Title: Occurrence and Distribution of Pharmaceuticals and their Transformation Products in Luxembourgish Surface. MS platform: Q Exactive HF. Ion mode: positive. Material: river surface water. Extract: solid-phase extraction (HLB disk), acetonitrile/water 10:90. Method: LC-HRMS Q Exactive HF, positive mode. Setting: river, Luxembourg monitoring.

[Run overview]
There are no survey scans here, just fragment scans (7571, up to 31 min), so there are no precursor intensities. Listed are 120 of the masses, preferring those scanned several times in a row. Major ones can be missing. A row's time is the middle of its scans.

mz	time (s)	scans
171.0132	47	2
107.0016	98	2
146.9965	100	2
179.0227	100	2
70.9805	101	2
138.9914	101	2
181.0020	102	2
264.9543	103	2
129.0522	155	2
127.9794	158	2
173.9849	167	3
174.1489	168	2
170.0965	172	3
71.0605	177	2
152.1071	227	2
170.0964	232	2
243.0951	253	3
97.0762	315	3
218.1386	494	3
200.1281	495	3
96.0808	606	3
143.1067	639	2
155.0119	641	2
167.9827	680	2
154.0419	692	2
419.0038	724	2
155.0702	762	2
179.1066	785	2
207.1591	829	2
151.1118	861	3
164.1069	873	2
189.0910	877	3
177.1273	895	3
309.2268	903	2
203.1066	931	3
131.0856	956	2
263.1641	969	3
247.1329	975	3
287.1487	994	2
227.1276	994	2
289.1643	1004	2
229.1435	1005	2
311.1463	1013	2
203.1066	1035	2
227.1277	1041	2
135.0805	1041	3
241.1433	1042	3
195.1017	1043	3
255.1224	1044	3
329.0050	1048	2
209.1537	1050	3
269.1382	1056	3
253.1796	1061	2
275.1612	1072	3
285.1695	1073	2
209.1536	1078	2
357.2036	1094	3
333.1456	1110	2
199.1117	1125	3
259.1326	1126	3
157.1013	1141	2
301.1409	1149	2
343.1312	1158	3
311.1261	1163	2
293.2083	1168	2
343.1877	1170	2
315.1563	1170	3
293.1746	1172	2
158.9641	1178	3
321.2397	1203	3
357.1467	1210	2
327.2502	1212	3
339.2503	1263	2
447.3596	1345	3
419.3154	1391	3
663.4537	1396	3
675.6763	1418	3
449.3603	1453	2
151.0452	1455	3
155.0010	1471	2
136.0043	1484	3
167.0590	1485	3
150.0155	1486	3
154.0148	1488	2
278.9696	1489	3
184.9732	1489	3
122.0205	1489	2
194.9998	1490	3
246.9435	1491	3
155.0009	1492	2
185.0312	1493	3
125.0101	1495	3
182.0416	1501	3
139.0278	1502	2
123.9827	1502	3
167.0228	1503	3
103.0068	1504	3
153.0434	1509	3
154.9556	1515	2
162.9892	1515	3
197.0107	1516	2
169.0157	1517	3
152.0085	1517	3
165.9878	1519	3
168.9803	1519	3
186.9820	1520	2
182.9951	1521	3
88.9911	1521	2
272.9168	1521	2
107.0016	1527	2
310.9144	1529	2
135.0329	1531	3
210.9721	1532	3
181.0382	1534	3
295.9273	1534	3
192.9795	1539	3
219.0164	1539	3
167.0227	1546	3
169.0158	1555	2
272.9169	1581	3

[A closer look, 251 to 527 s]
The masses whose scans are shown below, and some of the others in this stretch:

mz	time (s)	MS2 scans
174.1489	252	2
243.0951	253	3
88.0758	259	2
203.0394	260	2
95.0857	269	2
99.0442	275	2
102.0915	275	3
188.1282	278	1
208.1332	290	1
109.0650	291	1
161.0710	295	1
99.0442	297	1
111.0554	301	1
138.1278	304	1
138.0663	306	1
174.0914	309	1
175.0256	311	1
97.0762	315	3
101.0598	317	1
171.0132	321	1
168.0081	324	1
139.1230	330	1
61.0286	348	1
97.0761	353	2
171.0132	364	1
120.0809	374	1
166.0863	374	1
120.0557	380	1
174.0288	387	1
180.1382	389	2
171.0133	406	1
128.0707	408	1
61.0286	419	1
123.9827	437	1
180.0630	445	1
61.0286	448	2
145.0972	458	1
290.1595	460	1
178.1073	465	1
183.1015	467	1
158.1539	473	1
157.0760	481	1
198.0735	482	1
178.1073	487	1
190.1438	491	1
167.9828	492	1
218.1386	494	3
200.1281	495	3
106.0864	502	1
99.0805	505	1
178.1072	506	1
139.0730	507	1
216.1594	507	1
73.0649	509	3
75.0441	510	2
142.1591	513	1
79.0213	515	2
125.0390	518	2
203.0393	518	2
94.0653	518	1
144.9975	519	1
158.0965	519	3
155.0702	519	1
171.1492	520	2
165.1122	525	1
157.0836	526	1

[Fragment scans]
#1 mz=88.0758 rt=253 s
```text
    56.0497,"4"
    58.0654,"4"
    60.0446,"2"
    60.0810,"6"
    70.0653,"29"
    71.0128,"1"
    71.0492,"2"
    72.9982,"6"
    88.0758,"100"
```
C4H10NO+; most likely C4H9NO as [M+H]+. No structure assigned. Confidence 0.92.
Peak formulas, by exact mass: 56.0497: C3H6N+ (loss of CH4O); 58.0654: C3H8N+ (loss of CH2O); 60.0446: C2H6NO+ (loss of C2H4); 60.0810: C3H10N+ (loss of CO); 70.0653: C4H8N+ (loss of H2O); 71.0492: C4H7O+ (loss of NH3); 88.0758: C4H10NO+ precursor
Chance of each structure for C4H9NO [M+H]+: 7% 3-iminobutan-2-ol, CC(=N)C(C)O; 7% 4-iminobutan-2-ol, CC(O)CC=N; 5% 4-iminobutan-1-ol, N=CCCCO; 81% not listed

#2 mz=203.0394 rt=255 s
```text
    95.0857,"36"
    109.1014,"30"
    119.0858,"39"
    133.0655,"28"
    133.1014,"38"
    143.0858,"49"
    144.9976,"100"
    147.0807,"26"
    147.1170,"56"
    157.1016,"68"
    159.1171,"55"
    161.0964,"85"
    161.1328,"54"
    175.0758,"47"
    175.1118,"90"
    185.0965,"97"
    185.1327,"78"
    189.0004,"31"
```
By mass alone: 95.0857 C7H11+. No confident formula. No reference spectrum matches.

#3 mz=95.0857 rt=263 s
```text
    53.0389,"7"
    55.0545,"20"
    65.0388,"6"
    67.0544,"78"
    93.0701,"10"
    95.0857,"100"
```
Composition C7H11+; not identified further. Confidence 1.00.
Peak formulas, by exact mass: 53.0389: C4H5+ (loss of C3H6); 55.0545: C4H7+ (loss of C3H4); 65.0388: C5H5+ (loss of C2H6); 67.0544: C5H7+ (loss of C2H4); 95.0857: C7H11+ precursor
Chance of each structure for C7H12O [M+H-H2O]+: 11% 2E,4Z-Heptadien-1-ol, CCC=CC=CCO; 89% not listed

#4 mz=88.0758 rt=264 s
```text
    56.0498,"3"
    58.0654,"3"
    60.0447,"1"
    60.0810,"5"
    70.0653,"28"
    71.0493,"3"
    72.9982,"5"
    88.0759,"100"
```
C4H10NO+; most likely C4H9NO as [M+H]+. No structure assigned. Confidence 0.93.
Peak formulas, by exact mass: 56.0498: C3H6N+ (loss of CH4O); 58.0654: C3H8N+ (loss of CH2O); 60.0447: C2H6NO+ (loss of C2H4); 60.0810: C3H10N+ (loss of CO); 70.0653: C4H8N+ (loss of H2O); 71.0493: C4H7O+ (loss of NH3); 88.0759: C4H10NO+ precursor
Chance of each structure for C4H9NO [M+H]+: 7% 3-iminobutan-2-ol, CC(=N)C(C)O; 7% 4-iminobutan-2-ol, CC(O)CC=N; 5% 4-iminobutan-1-ol, N=CCCCO; 81% not listed

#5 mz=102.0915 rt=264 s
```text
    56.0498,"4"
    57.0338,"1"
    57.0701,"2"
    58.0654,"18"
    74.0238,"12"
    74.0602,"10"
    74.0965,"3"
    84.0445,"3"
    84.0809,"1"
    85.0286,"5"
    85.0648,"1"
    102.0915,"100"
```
Composition C5H12NO+; not identified further. Confidence 1.00.
Peak formulas, by exact mass: 56.0498: C3H6N+ (loss of C2H6O); 57.0701: C4H9+ (loss of CH3NO); 58.0654: C3H8N+ (loss of C2H4O); 74.0602: C3H8NO+ (loss of C2H4); 74.0965: C4H12N+ (loss of CO); 84.0809: C5H10N+ (loss of H2O); 102.0915: C5H12NO+ precursor

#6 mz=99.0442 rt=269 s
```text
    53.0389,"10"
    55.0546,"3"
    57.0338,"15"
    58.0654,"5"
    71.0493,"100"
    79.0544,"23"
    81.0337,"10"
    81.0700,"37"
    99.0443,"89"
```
Composition C5H7O2+; not identified further. Confidence 1.00.
Peak formulas, by exact mass: 53.0389: C4H5+ (loss of CH2O2); 57.0338: C3H5O+ (loss of C2H2O); 71.0493: C4H7O+ (loss of CO); 81.0337: C5H5O+ (loss of H2O); 99.0443: C5H7O2+ precursor

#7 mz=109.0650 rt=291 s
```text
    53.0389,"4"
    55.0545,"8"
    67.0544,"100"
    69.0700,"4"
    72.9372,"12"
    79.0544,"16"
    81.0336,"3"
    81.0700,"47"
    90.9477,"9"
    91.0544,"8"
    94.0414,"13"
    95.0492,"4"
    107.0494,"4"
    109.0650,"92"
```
Composition C7H9O+; not identified further. Confidence 1.00.
Peak formulas, by exact mass: 53.0389: C4H5+ (loss of C3H4O); 55.0545: C4H7+ (loss of C3H2O); 67.0544: C5H7+ (loss of C2H2O); 79.0544: C6H7+ (loss of CH2O); 81.0700: C6H9+ (loss of CO); 91.0544: C7H7+ (loss of H2O); 94.0414: C6H6O+•; 109.0650: C7H9O+ precursor

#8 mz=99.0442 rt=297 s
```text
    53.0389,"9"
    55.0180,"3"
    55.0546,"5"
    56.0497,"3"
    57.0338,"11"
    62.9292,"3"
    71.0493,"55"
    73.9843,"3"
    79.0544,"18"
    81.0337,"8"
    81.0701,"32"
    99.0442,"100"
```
Composition C5H7O2+; not identified further. Confidence 1.00.
Peak formulas, by exact mass: 53.0389: C4H5+ (loss of CH2O2); 55.0180: C3H3O+ (loss of C2H4O); 55.0546: C4H7+ (loss of CO2); 57.0338: C3H5O+ (loss of C2H2O); 71.0493: C4H7O+ (loss of CO); 81.0337: C5H5O+ (loss of H2O); 99.0442: C5H7O2+ precursor

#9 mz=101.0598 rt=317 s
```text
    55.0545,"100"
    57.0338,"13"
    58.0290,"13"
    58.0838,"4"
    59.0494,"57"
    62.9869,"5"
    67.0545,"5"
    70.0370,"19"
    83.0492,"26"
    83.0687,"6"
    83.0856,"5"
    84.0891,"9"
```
Composition C5H9O2+; not identified further. May be an in-source fragment. Confidence 1.00.
Peak formulas, by exact mass: 55.0545: C4H7+ (loss of CH2O2); 57.0338: C3H5O+ (loss of C2H4O); 59.0494: C3H7O+ (loss of C2H2O); 83.0492: C5H7O+ (loss of H2O)

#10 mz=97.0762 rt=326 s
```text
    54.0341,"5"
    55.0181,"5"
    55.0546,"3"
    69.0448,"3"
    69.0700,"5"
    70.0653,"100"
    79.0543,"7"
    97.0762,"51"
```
C5H9N2+; most likely C5H8N2 as [M+H]+. No structure assigned. Confidence 0.92.
Peak formulas, by exact mass: 54.0341: C3H4N+ (loss of C2H5N); 70.0653: C4H8N+ (loss of HCN); 97.0762: C5H9N2+ precursor
Chance of each structure for C5H8N2 [M+H]+: 30% pyrrolidine-2-carbonitrile, N#CC1CCCN1; 70% not listed

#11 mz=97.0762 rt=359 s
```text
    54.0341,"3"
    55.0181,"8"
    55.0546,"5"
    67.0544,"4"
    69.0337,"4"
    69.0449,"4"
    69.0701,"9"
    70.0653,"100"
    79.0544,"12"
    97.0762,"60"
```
C5H9N2+; most likely C5H8N2 as [M+H]+. No structure assigned. Confidence 0.92.
Peak formulas, by exact mass: 55.0546: C4H7+ (loss of CH2N2); 70.0653: C4H8N+ (loss of HCN); 97.0762: C5H9N2+ precursor
Chance of each structure for C5H8N2 [M+H]+: 30% pyrrolidine-2-carbonitrile, N#CC1CCCN1; 70% not listed

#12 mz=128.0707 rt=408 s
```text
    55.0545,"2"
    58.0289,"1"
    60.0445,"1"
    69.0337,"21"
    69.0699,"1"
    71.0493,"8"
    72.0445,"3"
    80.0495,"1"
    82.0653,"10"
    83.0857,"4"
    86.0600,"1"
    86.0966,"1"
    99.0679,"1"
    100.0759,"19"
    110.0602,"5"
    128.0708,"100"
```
C6H10NO2+; most likely C6H9NO2 as [M+H]+. No structure assigned. Confidence 0.86.
Peak formulas, by exact mass: 55.0545: C4H7+ (loss of C2H3NO2); 58.0289: C2H4NO+ (loss of C4H6O); 60.0445: C2H6NO+ (loss of C4H4O); 69.0337: C4H5O+ (loss of C2H5NO); 69.0699: C5H9+ (loss of CHNO2); 71.0493: C4H7O+ (loss of C2H3NO); 72.0445: C3H6NO+ (loss of C3H4O); 80.0495: C5H6N+ (loss of CH4O2); 82.0653: C5H8N+ (loss of CH2O2); 100.0759: C5H10NO+ (loss of CO); 110.0602: C6H8NO+ (loss of H2O); 128.0708: C6H10NO2+ precursor

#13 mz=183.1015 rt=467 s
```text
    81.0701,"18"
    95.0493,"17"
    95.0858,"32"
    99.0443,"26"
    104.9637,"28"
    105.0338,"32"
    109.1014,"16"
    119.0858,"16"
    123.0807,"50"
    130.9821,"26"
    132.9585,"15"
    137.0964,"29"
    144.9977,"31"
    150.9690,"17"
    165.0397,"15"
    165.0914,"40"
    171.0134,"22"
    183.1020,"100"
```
Composition C10H15O3+; not identified further. Confidence 0.99.
Peak formulas, by exact mass: 81.0701: C6H9+ (loss of C4H6O3); 95.0493: C6H7O+ (loss of C4H8O2); 95.0858: C7H11+ (loss of C3H4O3); 99.0443: C5H7O2+ (loss of C5H8O); 105.0338: C7H5O+; 109.1014: C8H13+ (loss of C2H2O3); 119.0858: C9H11+ (loss of CH2O2 + H2O); 123.0807: C8H11O+ (loss of C2H4O2); 137.0964: C9H13O+ (loss of CH2O2); 165.0914: C10H13O2+ (loss of H2O); 183.1020: C10H15O3+ precursor

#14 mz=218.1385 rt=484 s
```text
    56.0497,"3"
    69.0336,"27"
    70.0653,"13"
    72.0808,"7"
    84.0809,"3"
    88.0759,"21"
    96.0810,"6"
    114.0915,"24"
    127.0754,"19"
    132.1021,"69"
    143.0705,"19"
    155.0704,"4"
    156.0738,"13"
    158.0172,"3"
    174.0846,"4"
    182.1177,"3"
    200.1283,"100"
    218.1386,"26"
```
Composition C10H20NO4+; not identified further. Confidence 1.00.
Peak formulas, by exact mass: 69.0336: C4H5O+ (loss of C6H15NO3); 70.0653: C4H8N+ (loss of C6H12O4); 72.0808: C4H10N+ (loss of C6H10O4); 88.0759: C4H10NO+ (loss of C6H10O3); 96.0810: C6H10N+ (loss of C4H10O4); 114.0915: C6H12NO+ (loss of C4H8O3); 127.0754: C7H11O2+ (loss of C3H9NO2); 132.1021: C6H14NO2+ (loss of C4H6O2); 143.0705: C7H11O3+ (loss of C3H9NO); 200.1283: C10H18NO3+ (loss of H2O); 218.1386: C10H20NO4+ precursor

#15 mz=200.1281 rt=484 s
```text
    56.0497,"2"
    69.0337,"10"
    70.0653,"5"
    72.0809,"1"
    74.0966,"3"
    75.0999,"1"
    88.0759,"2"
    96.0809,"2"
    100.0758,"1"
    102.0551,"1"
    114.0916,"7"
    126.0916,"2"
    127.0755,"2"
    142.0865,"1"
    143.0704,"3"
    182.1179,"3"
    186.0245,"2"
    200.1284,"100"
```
Composition C10H18NO3+; not identified further. Confidence 0.99.
Peak formulas, by exact mass: 56.0497: C3H6N+ (loss of C7H12O3); 69.0337: C4H5O+ (loss of C6H13NO2); 70.0653: C4H8N+ (loss of C6H10O3); 72.0809: C4H10N+ (loss of C6H8O3); 74.0966: C4H12N+ (loss of C6H6O3); 88.0759: C4H10NO+ (loss of C6H8O2); 96.0809: C6H10N+ (loss of C4H8O3); 100.0758: C5H10NO+ (loss of C5H8O2); 102.0551: C4H8NO2+ (loss of C6H10O); 114.0916: C6H12NO+ (loss of C4H6O2); 126.0916: C7H12NO+ (loss of C3H6O2); 127.0755: C7H11O2+ (loss of C3H7NO); 142.0865: C7H12NO2+ (loss of C3H6O); 143.0704: C7H11O3+ (loss of C3H7N); 182.1179: C10H16NO2+ (loss of H2O); 200.1284: C10H18NO3+ precursor

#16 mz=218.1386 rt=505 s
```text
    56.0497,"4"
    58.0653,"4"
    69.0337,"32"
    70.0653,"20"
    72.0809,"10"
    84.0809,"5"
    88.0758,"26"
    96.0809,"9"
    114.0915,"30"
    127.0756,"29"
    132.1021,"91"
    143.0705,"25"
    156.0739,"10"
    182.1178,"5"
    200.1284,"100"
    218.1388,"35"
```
Composition C10H20NO4+; not identified further. Confidence 1.00.
Peak formulas, by exact mass: 69.0337: C4H5O+ (loss of C6H15NO3); 70.0653: C4H8N+ (loss of C6H12O4); 72.0809: C4H10N+ (loss of C6H10O4); 84.0809: C5H10N+ (loss of C5H10O4); 88.0758: C4H10NO+ (loss of C6H10O3); 96.0809: C6H10N+ (loss of C4H10O4); 114.0915: C6H12NO+ (loss of C4H8O3); 127.0756: C7H11O2+ (loss of C3H9NO2); 132.1021: C6H14NO2+ (loss of C4H6O2); 143.0705: C7H11O3+ (loss of C3H9NO); 182.1178: C10H16NO2+ (loss of 2 H2O); 200.1284: C10H18NO3+ (loss of H2O); 218.1388: C10H20NO4+ precursor

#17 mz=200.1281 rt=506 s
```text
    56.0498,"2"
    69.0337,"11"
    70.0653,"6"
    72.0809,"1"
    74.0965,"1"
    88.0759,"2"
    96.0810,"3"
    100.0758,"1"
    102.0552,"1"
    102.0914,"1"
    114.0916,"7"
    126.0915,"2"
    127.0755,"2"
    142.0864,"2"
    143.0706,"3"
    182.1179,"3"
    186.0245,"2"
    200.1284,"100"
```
Composition C10H18NO3+; not identified further. Confidence 0.99.
Peak formulas, by exact mass: 56.0498: C3H6N+ (loss of C7H12O3); 69.0337: C4H5O+ (loss of C6H13NO2); 70.0653: C4H8N+ (loss of C6H10O3); 72.0809: C4H10N+ (loss of C6H8O3); 74.0965: C4H12N+ (loss of C6H6O3); 88.0759: C4H10NO+ (loss of C6H8O2); 96.0810: C6H10N+ (loss of C4H8O3); 100.0758: C5H10NO+ (loss of C5H8O2); 102.0552: C4H8NO2+ (loss of C6H10O); 102.0914: C5H12NO+ (loss of C5H6O2); 114.0916: C6H12NO+ (loss of C4H6O2); 126.0915: C7H12NO+ (loss of C3H6O2); 127.0755: C7H11O2+ (loss of C3H7NO); 142.0864: C7H12NO2+ (loss of C3H6O); 143.0706: C7H11O3+ (loss of C3H7N); 182.1179: C10H16NO2+ (loss of H2O); 200.1284: C10H18NO3+ precursor

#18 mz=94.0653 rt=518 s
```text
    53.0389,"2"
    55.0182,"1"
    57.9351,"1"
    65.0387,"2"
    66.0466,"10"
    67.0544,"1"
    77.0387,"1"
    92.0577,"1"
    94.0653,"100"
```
Composition C6H8N+; not identified further. Confidence 1.00. Likely class: Benzene and substituted derivatives.
Peak formulas, by exact mass: 53.0389: C4H5+ (loss of C2H3N); 65.0387: C5H5+ (loss of CH3N); 67.0544: C5H7+ (loss of HCN); 77.0387: C6H5+ (loss of NH3); 94.0653: C6H8N+ precursor

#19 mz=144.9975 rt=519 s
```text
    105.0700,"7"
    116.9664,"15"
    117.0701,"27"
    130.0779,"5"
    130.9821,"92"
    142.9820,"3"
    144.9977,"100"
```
Reads as inorganic or metal-containing ion. Confidence 0.80.

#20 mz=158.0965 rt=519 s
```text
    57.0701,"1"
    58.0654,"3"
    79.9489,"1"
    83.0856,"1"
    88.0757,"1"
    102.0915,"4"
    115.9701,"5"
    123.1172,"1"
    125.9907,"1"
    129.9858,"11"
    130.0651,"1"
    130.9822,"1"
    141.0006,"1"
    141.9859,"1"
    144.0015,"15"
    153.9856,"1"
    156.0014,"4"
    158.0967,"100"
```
Tentative composition C11H12N+. The call may need more than this one scan.

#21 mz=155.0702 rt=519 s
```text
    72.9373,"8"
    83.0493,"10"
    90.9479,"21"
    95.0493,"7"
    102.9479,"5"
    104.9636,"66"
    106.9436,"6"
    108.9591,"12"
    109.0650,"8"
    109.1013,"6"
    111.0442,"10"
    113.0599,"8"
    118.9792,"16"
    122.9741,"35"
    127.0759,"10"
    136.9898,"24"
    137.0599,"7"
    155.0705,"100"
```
Tentative composition C8H11O3+. May be an in-source fragment.

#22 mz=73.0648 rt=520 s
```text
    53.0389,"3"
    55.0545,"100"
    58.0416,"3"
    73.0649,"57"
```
C4H9O+; most likely C4H8O as [M+H]+. No structure assigned. Confidence 0.95. Likely class: Organooxygen compounds.
Peak formulas, by exact mass: 55.0545: C4H7+ (loss of H2O); 73.0649: C4H9O+ precursor
Chance of each structure for C4H8O [M+H]+: 47% Butanone, CCC(C)=O; 11% 2-methylpropanal, CC(C)C=O; 42% not listed

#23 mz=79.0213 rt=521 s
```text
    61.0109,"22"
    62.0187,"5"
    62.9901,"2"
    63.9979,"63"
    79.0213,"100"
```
Dimethyl sulfoxide, C[S+](C)[O-]; C2H6OS, [M+H]+. No standard was run. Confidence 0.90.
Peak formulas, by exact mass: 61.0109: C2H5S+ (loss of H2O); 79.0213: C2H7OS+ precursor
Chance of each structure for C2H6OS [M+H]+: 90% Dimethyl sulfoxide, C[S+](C)[O-]; 10% not listed

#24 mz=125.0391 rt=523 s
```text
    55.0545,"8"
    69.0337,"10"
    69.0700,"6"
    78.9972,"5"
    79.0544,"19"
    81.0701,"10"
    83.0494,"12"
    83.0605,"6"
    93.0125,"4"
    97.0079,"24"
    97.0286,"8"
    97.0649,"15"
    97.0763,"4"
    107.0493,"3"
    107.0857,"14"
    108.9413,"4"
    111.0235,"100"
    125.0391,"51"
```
Precursor loses C2H4 to 97.0079. No confident formula. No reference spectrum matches.

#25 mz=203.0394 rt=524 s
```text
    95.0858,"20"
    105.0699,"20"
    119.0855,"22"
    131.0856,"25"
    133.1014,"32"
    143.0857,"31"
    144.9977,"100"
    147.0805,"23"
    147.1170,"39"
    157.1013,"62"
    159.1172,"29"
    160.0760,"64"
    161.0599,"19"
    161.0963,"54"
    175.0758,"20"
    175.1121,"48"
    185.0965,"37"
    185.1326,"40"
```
By mass alone: 95.0858 C7H11+. No confident formula. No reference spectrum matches.

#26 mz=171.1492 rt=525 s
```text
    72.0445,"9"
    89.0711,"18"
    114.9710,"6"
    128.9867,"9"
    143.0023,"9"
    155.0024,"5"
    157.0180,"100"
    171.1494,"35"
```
Tentative composition C9H19N2O+. Some main peaks are unassigned, so the spectrum may be mixed.

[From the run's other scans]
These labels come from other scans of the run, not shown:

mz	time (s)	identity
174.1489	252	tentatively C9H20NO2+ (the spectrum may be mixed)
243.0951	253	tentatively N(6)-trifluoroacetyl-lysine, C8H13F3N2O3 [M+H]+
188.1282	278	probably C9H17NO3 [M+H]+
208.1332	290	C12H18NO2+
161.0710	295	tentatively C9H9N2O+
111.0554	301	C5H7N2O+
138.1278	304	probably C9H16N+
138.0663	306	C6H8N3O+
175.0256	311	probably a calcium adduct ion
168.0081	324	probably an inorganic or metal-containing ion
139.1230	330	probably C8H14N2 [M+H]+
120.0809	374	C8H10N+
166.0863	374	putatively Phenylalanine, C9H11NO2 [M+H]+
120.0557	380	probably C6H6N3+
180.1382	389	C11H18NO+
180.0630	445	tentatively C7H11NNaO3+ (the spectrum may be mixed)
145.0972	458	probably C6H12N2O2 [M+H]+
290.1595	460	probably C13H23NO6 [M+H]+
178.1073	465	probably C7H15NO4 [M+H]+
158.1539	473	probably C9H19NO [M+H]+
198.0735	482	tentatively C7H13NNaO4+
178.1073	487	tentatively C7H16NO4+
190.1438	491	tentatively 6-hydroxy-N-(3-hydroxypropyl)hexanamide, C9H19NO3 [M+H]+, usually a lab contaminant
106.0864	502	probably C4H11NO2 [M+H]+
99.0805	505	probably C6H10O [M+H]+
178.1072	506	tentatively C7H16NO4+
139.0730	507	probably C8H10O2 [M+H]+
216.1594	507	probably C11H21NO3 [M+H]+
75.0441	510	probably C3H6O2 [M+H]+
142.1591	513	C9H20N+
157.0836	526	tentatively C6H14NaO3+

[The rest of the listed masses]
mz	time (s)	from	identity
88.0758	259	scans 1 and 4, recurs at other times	probably C4H9NO [M+H]+ (perhaps background, or a peak's tail)
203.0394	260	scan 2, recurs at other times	no label (perhaps background, or a peak's tail)
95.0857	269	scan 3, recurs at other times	C7H11+ (perhaps background, or a peak's tail)
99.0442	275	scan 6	C5H7O2+
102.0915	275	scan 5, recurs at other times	C5H12NO+ (perhaps background, or a peak's tail)
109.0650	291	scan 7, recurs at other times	C7H9O+ (perhaps background, or a peak's tail)
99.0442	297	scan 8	C5H7O2+
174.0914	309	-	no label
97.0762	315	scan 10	probably C5H8N2 [M+H]+
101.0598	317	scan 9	C5H9O2+
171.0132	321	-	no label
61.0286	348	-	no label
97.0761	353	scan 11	probably C5H8N2 [M+H]+
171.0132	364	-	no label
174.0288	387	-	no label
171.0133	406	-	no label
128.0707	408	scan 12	probably C6H9NO2 [M+H]+
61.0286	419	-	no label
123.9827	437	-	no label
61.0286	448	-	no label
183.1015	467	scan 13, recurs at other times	C10H15O3+ (perhaps background, or a peak's tail)
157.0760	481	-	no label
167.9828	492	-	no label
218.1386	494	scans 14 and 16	C10H20NO4+
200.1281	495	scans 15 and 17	C10H18NO3+
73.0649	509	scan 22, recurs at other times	probably C4H8O [M+H]+ (perhaps background, or a peak's tail)
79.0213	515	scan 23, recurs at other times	Dimethyl sulfoxide, C2H6OS [M+H]+, usually a lab contaminant (perhaps background, or a peak's tail)
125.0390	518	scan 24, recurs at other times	no label (perhaps background, or a peak's tail)
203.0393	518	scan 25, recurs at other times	no label (perhaps background, or a peak's tail)
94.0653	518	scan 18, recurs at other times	C6H8N+ (perhaps background, or a peak's tail)
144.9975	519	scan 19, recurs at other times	probably an inorganic or metal-containing ion (perhaps background, or a peak's tail)
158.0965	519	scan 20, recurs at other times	tentatively C11H12N+ (perhaps background, or a peak's tail)
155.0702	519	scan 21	tentatively C8H11O3+
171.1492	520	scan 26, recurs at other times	tentatively C9H19N2O+ (the spectrum may be mixed) (perhaps background, or a peak's tail)
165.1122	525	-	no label